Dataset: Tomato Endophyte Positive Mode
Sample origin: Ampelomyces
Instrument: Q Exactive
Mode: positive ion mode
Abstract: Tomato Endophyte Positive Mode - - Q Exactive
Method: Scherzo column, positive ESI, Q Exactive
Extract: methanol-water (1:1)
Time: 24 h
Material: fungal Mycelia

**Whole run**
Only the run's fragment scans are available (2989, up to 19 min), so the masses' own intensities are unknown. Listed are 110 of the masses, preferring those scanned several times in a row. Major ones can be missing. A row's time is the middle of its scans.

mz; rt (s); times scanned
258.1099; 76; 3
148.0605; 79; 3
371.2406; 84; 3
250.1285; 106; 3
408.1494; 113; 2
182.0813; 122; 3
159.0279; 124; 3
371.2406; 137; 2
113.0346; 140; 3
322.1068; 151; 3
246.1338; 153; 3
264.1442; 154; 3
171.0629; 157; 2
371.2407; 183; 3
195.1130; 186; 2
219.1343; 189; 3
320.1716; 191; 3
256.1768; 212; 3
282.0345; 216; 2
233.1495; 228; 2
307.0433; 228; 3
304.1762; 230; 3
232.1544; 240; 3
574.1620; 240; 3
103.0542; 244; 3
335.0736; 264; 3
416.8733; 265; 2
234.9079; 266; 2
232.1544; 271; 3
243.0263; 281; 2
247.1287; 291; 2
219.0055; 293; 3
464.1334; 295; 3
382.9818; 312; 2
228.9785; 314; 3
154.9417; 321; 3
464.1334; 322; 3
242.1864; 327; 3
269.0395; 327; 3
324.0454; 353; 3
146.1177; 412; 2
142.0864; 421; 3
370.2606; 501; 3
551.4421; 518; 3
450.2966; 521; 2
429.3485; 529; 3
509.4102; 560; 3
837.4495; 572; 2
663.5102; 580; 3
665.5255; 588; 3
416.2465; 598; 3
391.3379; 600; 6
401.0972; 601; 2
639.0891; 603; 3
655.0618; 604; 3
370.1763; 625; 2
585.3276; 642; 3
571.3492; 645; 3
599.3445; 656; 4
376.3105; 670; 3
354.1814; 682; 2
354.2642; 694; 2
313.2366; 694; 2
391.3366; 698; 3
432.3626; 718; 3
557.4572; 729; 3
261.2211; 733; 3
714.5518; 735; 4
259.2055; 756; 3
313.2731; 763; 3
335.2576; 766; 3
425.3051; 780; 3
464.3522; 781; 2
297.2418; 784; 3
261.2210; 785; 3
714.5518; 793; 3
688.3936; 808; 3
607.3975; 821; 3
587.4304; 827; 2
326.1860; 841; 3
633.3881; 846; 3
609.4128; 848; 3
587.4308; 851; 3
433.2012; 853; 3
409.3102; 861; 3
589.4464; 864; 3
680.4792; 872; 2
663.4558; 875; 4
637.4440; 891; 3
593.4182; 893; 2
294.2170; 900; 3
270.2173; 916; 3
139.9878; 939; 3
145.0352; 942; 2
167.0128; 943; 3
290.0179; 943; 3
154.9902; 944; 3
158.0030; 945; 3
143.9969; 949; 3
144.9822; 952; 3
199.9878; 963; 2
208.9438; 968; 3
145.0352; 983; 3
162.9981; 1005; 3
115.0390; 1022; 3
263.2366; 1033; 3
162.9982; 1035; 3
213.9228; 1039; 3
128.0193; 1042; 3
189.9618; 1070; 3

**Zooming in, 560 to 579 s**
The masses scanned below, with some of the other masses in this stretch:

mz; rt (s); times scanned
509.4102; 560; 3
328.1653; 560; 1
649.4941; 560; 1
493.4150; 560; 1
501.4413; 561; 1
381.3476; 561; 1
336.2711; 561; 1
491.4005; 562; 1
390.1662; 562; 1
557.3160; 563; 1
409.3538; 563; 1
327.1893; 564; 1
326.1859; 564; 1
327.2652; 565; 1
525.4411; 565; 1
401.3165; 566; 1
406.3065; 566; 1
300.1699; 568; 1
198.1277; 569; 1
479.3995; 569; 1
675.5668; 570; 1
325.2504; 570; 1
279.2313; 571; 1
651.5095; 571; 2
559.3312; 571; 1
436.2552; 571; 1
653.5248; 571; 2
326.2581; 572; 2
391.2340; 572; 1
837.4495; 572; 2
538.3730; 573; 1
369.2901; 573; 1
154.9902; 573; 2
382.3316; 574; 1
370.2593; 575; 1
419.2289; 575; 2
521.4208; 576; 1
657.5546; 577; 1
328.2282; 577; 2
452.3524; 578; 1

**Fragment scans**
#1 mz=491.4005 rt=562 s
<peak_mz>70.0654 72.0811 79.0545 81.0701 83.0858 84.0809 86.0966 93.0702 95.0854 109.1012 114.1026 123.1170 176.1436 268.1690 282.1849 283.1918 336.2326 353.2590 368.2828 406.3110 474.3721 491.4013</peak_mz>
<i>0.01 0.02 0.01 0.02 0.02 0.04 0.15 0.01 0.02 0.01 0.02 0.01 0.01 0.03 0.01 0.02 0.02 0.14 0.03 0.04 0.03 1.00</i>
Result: Best ion formula, uncertain: C33H51N2O+.
Peak formulas, by exact mass:
  70.0654 = C4H8N+
  72.0811 = C4H10N+
  79.0545 = C6H7+
  81.0701 = C6H9+
  83.0858 = C6H11+
  84.0809 = C5H10N+
  86.0966 = C5H12N+
  93.0702 = C7H9+
  95.0854 = C7H11+
  109.1012 = C8H13+
  123.1170 = C9H15+
  176.1436 = C12H18N+
  268.1690 = C18H22NO+
  282.1849 = C19H24NO+
  336.2326 = C23H30NO+
  353.2590 = C23H33N2O+
  368.2828 = C24H36N2O+•
  406.3110 = C28H40NO+ (loss of C5H11N)
  474.3721 = C33H48NO+ (loss of NH3)
  491.4013 = precursor

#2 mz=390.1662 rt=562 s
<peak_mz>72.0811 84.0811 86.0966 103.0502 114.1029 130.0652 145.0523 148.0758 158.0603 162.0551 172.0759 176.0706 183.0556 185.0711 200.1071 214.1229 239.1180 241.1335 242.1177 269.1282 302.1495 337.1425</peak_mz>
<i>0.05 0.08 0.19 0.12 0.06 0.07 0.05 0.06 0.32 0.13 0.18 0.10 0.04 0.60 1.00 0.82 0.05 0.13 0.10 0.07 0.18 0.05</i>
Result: Formula candidates: C19H24N3O6+, score 0.73. Top candidate: [M+H]+ of C19H23N3O6. Under C19H24N3O6+: assigned ions: 302.1495 C16H20N3O3+, 269.1282 C16H17N2O2+, 242.1177 C15H16NO2+, 241.1335 C15H17N2O+, 239.1180 C15H15N2O+, 214.1229 C14H16NO+, 200.1071 C13H14NO+, 185.0711 C11H9N2O+, 183.0556 C11H7N2O+, 176.0706 C10H10NO2+, 172.0759 C11H10NO+, 162.0551 C9H8NO2+, 158.0603 C10H8NO+, 148.0758 C9H10NO+, 130.0652 C9H8N+, 114.1029 C5H12N3+, 103.0502 C3H7N2O2+, 86.0966 C5H12N+, 84.0811 C5H10N+, 72.0811 C4H10N+.

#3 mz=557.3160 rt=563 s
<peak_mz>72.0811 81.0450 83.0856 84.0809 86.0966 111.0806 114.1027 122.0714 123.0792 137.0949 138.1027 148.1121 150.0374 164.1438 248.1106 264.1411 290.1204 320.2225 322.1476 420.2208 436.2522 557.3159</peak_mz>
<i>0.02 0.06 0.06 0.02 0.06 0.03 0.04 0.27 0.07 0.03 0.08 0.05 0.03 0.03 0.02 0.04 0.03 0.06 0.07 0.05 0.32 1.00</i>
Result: Fragments with one fitting formula: 164.1438 C11H18N+, 148.1121 C10H14N+, 138.1027 C7H12N3+, 122.0714 C6H8N3+, 114.1027 C5H12N3+, 111.0806 C7H11O+, 86.0966 C5H12N+, 84.0809 C5H10N+, 83.0856 C6H11+, 81.0450 C4H5N2+, 72.0811 C4H10N+. Commonly read as 86.0966 (leucine or isoleucine immonium), though other structures fit.

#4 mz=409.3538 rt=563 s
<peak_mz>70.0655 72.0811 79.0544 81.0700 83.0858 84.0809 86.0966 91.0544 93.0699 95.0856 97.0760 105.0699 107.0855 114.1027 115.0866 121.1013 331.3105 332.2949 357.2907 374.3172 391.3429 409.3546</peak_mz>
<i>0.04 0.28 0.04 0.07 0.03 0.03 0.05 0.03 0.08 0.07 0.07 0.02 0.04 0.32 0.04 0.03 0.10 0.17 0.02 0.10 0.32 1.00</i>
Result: C23H45N4O2+; most likely C23H44N4O2 as [M+H]+. No structure assigned.
Peak formulas, by exact mass:
  70.0655 = C4H8N+
  72.0811 = C4H10N+
  79.0544 = C6H7+
  81.0700 = C6H9+
  83.0858 = C6H11+
  84.0809 = C5H10N+
  86.0966 = C5H12N+
  91.0544 = C7H7+
  93.0699 = C7H9+
  95.0856 = C7H11+
  97.0760 = C5H9N2+
  105.0699 = C8H9+
  107.0855 = C8H11+
  114.1027 = C5H12N3+
  115.0866 = C5H11N2O+
  121.1013 = C9H13+
  331.3105 = C22H39N2+ (loss of CH6N2O2)
  332.2949 = C22H38NO+ (loss of CH7N3O)
  374.3172 = C23H40N3O+ (loss of H2O + NH3)
  391.3429 = C23H43N4O+ (loss of H2O)
  409.3546 = precursor

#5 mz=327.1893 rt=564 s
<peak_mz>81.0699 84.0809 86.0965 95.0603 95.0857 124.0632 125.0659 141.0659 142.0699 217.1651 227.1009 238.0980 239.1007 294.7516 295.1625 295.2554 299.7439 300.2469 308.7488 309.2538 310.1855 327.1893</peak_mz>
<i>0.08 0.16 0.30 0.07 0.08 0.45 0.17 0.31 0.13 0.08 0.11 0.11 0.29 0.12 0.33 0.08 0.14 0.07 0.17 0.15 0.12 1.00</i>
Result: Ion formula C19H24N3O2+; adduct and structure open. What was isolated is the M+1 isotope of that ion.

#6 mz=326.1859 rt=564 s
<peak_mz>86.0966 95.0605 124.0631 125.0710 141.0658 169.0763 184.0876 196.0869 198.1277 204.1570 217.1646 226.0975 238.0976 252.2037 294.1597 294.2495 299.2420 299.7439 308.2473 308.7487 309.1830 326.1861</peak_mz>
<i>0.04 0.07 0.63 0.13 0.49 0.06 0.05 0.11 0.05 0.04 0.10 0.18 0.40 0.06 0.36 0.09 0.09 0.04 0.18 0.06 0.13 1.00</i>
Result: C19H24N3O2+; most likely C19H23N3O2 as [M+H]+. No structure assigned.
Peak formulas, by exact mass:
  86.0966 = C5H12N+
  95.0605 = C5H7N2+
  124.0631 = C6H8N2O+•
  125.0710 = C6H9N2O+
  141.0658 = C6H9N2O2+
  169.0763 = C11H9N2+
  184.0876 = C11H10N3+
  196.0869 = C12H10N3+
  198.1277 = C14H16N+
  226.0975 = C13H12N3O+
  238.0976 = C14H12N3O+ (loss of C5H12O)
  294.1597 = C18H20N3O+ (loss of CH4O)
  309.1830 = C19H23N3O+•
  326.1861 = precursor

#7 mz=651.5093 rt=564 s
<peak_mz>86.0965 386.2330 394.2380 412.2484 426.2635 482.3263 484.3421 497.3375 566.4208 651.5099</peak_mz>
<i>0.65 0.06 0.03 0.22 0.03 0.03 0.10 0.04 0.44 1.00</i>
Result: Fragments with one fitting formula: 86.0965 C5H12N+. Commonly read as 86.0965 (leucine or isoleucine immonium), though other structures fit. Formula candidates: C41H67N2O4+, score 0.16.

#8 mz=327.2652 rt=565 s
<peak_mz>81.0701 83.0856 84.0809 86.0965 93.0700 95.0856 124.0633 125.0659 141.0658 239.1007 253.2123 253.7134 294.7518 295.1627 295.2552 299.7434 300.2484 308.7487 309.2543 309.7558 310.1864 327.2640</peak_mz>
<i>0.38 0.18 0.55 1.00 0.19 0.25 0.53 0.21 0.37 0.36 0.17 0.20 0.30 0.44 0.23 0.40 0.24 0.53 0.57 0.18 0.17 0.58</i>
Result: Mass differences fit H2O to 309.2543. Formula candidates: C18H35N2O3+, score 0.57. Top candidate: [M+H]+ of C18H34N2O3. Under C18H35N2O3+: assigned product ions: 309.2543 C18H33N2O2+, 141.0658 C6H9N2O2+, 95.0856 C7H11+, 93.0700 C7H9+, 86.0965 C5H12N+, 84.0809 C5H10N+, 83.0856 C6H11+, 81.0701 C6H9+.

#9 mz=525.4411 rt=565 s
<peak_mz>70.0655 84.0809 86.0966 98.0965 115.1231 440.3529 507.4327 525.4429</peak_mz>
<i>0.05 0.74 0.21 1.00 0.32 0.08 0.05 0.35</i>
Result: Level 4: C34H56N2O2 | [M+H]+.
Peak formulas, by exact mass:
  70.0655 = C4H8N+
  84.0809 = C5H10N+
  86.0966 = C5H12N+
  98.0965 = C6H12N+
  115.1231 = C6H15N2+
  440.3529 = C29H46NO2+ (loss of C5H11N)
  507.4327 = C34H55N2O+ (loss of H2O)
  525.4429 = precursor

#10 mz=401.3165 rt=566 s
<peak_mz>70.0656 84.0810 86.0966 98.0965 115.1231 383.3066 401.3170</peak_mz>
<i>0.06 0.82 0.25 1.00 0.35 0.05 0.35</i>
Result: Formula only (level 4): C25H40N2O2, [M+H]+.
Peak formulas, by exact mass:
  70.0656 = C4H8N+
  84.0810 = C5H10N+
  86.0966 = C5H12N+
  98.0965 = C6H12N+
  115.1231 = C6H15N2+
  383.3066 = C25H39N2O+ (loss of H2O)
  401.3170 = precursor

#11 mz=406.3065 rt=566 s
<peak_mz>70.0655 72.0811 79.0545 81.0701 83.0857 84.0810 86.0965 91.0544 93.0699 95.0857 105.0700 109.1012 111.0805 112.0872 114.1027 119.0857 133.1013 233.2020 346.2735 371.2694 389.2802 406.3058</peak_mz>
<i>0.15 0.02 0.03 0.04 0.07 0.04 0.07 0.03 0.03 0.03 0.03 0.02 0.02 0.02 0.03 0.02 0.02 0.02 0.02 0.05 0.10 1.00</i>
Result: Best ion formula, uncertain: C23H40N3O3+.
Peak formulas, by exact mass:
  70.0655 = C4H8N+
  72.0811 = C4H10N+
  79.0545 = C6H7+
  81.0701 = C6H9+
  83.0857 = C6H11+
  84.0810 = C5H10N+
  86.0965 = C5H12N+
  91.0544 = C7H7+
  93.0699 = C7H9+
  95.0857 = C7H11+
  105.0700 = C8H9+
  109.1012 = C8H13+
  111.0805 = C7H11O+
  112.0872 = C5H10N3+
  114.1027 = C5H12N3+
  119.0857 = C9H11+
  133.1013 = C10H13+
  233.2020 = C15H25N2+
  346.2735 = C22H36NO2+ (loss of CH4N2O)
  371.2694 = C23H35N2O2+ (loss of H2O + NH3)
  389.2802 = C23H37N2O3+ (loss of NH3)
  406.3058 = precursor
Structure candidates, most likely first:
  15-formamido-kalihinol F, C=NC1C2C(CCC1(C)O)C(C)(N=C)CCC2C1(C)CCC(C(C)(C)NC=O)O1 as [M+H]+: 0.14
  CC12CCC3C(CC(O)C4CC(=NOC5CCNC5)CCC43C)C1CCC2=O as [M+NH4]+: 0.06
  something else: 0.80

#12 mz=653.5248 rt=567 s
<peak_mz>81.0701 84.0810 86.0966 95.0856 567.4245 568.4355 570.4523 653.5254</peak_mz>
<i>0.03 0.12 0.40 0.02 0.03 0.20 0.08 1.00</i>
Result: Best ion formula, uncertain: C41H69N2O4+.
Peak formulas, by exact mass:
  81.0701 = C6H9+
  84.0810 = C5H10N+
  86.0966 = C5H12N+
  95.0856 = C7H11+
  568.4355 = C36H58NO4+ (loss of C5H11N)
  570.4523 = C36H60NO4+ (loss of C5H9N)
  653.5254 = precursor
Structure candidates for C41H68N2O4 [M+H]+, most likely first:
  CCCCCC(=O)NC(C(=O)NCCCCCCCCCCCC1Cc2cc(O)ccc2C2CCC3(C)C(O)CCC3C12)C(C)CC: 0.39
  something else: 0.61

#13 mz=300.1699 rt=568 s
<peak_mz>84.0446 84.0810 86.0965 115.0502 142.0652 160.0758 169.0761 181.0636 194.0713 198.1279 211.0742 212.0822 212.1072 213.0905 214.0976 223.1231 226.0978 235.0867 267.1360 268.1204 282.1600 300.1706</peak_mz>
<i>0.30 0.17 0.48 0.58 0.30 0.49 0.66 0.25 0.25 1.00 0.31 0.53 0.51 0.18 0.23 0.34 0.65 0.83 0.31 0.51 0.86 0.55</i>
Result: Reads as calcium adduct ion (CaC11H29N2O3Na+).

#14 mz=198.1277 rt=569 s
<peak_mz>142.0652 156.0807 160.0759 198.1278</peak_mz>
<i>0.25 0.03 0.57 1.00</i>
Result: Ion formula C14H16N+; adduct and structure open.

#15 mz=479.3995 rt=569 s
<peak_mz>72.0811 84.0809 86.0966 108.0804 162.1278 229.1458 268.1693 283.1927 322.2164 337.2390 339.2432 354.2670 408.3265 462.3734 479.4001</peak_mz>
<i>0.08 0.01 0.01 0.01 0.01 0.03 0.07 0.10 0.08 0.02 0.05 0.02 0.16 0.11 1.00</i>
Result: C32H51N2O+; most likely C32H50N2O as [M+H]+. No structure assigned.
Peak formulas, by exact mass:
  72.0811 = C4H10N+
  84.0809 = C5H10N+
  86.0966 = C5H12N+
  108.0804 = C7H10N+
  162.1278 = C11H16N+
  229.1458 = C15H19NO+•
  268.1693 = C18H22NO+
  283.1927 = C19H25NO+•
  322.2164 = C22H28NO+
  337.2390 = C23H31NO+•
  339.2432 = C22H31N2O+
  354.2670 = C23H34N2O+•
  408.3265 = C28H42NO+ (loss of C4H9N)
  462.3734 = C32H48NO+ (loss of NH3)
  479.4001 = precursor

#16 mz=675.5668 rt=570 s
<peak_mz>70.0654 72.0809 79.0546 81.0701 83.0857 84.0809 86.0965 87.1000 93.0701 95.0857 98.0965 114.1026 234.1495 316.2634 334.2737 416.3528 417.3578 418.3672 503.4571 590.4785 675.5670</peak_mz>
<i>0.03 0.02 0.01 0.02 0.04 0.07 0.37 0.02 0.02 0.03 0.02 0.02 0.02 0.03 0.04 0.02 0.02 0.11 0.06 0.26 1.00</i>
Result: Formula candidates: C41H75N2O5+, score 0.52. Under C41H75N2O5+: fragment formulas: 590.4785 C36H64NO5+, 503.4571 C32H59N2O2+, 418.3672 C27H48NO2+, 417.3578 C24H49O5+, 416.3528 C27H46NO2+, 334.2737 C21H36NO2+, 316.2634 C21H34NO+, 234.1495 C14H20NO2+, 98.0965 C6H12N+, 95.0857 C7H11+, 93.0701 C7H9+, 86.0965 C5H12N+, 84.0809 C5H10N+, 83.0857 C6H11+, 81.0701 C6H9+, 79.0546 C6H7+, 72.0809 C4H10N+, 70.0654 C4H8N+.

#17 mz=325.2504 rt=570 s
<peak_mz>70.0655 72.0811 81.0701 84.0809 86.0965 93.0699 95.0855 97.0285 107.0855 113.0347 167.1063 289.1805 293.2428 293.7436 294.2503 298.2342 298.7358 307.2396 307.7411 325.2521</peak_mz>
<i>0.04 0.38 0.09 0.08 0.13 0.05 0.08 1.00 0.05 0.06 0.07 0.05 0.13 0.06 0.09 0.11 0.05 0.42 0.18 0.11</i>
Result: Mass differences fit H2O to 307.2396. Fragments with one fitting formula: 113.0347 C4H5N2O2+, 107.0855 C8H11+, 97.0285 C5H5O2+, 95.0855 C7H11+, 93.0699 C7H9+, 86.0965 C5H12N+, 84.0809 C5H10N+, 81.0701 C6H9+, 72.0811 C4H10N+.

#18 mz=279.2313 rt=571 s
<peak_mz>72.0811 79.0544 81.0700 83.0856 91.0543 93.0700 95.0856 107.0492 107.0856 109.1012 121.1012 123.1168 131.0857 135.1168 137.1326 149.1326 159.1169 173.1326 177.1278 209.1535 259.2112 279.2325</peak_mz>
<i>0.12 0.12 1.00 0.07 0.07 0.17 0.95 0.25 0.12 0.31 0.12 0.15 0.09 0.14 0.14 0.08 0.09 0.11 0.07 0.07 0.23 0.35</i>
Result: Probably FA 18:3, C18H30O2, as [M+H]+.
Peak formulas, by exact mass:
  79.0544 = C6H7+
  81.0700 = C6H9+
  83.0856 = C6H11+
  91.0543 = C7H7+
  93.0700 = C7H9+
  95.0856 = C7H11+
  107.0492 = C7H7O+
  107.0856 = C8H11+
  109.1012 = C8H13+
  121.1012 = C9H13+
  123.1168 = C9H15+
  131.0857 = C10H11+
  135.1168 = C10H15+
  137.1326 = C10H17+
  149.1326 = C11H17+
  177.1278 = C12H17O+
  209.1535 = C13H21O2+ (loss of C5H10)
  279.2325 = precursor

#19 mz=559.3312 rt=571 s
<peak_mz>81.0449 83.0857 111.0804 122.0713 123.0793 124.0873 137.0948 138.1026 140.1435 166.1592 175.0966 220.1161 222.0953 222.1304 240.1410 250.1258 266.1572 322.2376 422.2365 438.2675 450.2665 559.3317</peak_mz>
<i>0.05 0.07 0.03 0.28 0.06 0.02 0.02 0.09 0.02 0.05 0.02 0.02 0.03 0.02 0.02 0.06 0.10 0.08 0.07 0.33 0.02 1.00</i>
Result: Fragments with one fitting formula: 166.1592 C11H20N+, 140.1435 C9H18N+, 138.1026 C7H12N3+, 122.0713 C6H8N3+, 111.0804 C7H11O+, 83.0857 C6H11+, 81.0449 C4H5N2+. Formula candidates: C30H47N4O4S+, score 0.09.

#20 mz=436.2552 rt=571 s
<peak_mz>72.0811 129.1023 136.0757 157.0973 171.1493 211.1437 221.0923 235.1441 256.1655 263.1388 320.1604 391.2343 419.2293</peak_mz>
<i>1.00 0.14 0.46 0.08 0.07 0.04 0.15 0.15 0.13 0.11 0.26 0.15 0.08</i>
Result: C21H34N5O5+; most likely C21H30N4O5 as [M+NH4]+. No structure assigned.
Peak formulas, by exact mass:
  72.0811 = C4H10N+
  129.1023 = C6H13N2O+
  136.0757 = C8H10NO+
  157.0973 = C7H13N2O2+
  171.1493 = C9H19N2O+
  211.1437 = C11H19N2O2+
  221.0923 = C11H13N2O3+
  235.1441 = C13H19N2O2+
  256.1655 = C12H22N3O3+
  263.1388 = C14H19N2O3+
  320.1604 = C16H22N3O4+
  391.2343 = C20H31N4O4+ (loss of CH3NO)
  419.2293 = C21H31N4O5+ (loss of NH3)
Structure candidates for C21H30N4O5 [M+NH4]+, most likely first:
  CC(C)C1NC(=O)CNC(=O)C(Cc2ccc(O)cc2)NC(=O)C(C(C)C)NC1=O (in silico): 0.17
  CC(C)C1NC(=O)C(Cc2ccc(O)cc2)NC(=O)CNC(=O)C(C(C)C)NC1=O (in silico): 0.04
  something else: 0.79

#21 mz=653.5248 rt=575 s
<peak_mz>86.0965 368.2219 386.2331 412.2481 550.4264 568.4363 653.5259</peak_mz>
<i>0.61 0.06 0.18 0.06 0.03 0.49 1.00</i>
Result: Fragments with one fitting formula: 86.0965 C5H12N+. Commonly read as 86.0965 (leucine or isoleucine immonium), though other structures fit. Formula candidates: C41H69N2O4+, score 0.21.

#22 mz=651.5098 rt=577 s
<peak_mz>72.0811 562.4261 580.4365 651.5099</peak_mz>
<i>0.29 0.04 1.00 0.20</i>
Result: Fragments with one fitting formula: 72.0811 C4H10N+. Formula candidates: C41H67N2O4+, score 0.25.

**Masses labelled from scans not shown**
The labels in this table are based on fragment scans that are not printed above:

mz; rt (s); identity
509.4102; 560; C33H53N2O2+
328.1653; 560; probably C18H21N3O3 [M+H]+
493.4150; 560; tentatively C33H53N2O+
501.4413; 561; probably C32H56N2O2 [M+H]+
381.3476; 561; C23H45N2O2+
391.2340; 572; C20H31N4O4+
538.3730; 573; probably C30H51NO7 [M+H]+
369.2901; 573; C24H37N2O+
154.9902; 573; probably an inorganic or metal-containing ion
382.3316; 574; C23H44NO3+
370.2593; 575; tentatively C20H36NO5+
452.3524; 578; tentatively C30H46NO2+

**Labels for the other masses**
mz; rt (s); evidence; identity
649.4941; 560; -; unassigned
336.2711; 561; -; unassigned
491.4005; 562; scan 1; tentatively C33H51N2O+
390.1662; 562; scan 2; unassigned
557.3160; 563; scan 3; unassigned
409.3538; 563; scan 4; probably C23H44N4O2 [M+H]+
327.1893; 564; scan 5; perhaps an isotope peak of C19H24N3O2+
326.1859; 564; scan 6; probably C19H23N3O2 [M+H]+
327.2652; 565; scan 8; unassigned
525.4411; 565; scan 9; probably C34H56N2O2 [M+H]+
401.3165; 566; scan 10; probably C25H40N2O2 [M+H]+
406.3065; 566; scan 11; tentatively C23H40N3O3+
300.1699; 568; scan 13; probably a calcium adduct ion
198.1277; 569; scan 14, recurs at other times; probably C14H16N+ (perhaps background, or a peak's tail)
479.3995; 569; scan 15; probably C32H50N2O [M+H]+
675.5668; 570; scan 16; unassigned
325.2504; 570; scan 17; unassigned
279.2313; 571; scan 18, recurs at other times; likely FA 18:3, C18H30O2 [M+H]+ (perhaps background, or a peak's tail)
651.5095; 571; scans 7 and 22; unassigned
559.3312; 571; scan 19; unassigned
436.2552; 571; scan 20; probably C21H30N4O5 [M+NH4]+
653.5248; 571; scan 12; tentatively C41H69N2O4+
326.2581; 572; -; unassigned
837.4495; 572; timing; probably [2M+H]+ of the molecule that gives 436.2552 (C21H30N4O5)
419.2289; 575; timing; probably [M+H]+ of the molecule that gives 436.2552 (C21H30N4O5)
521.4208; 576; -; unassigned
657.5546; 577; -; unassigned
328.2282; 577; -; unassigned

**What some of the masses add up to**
- At 571 s, 3 masses probably come from one molecule, C21H30N4O5: 436.2552 [M+NH4]+, 419.2289 [M+H]+ and 837.4495 [2M+H]+.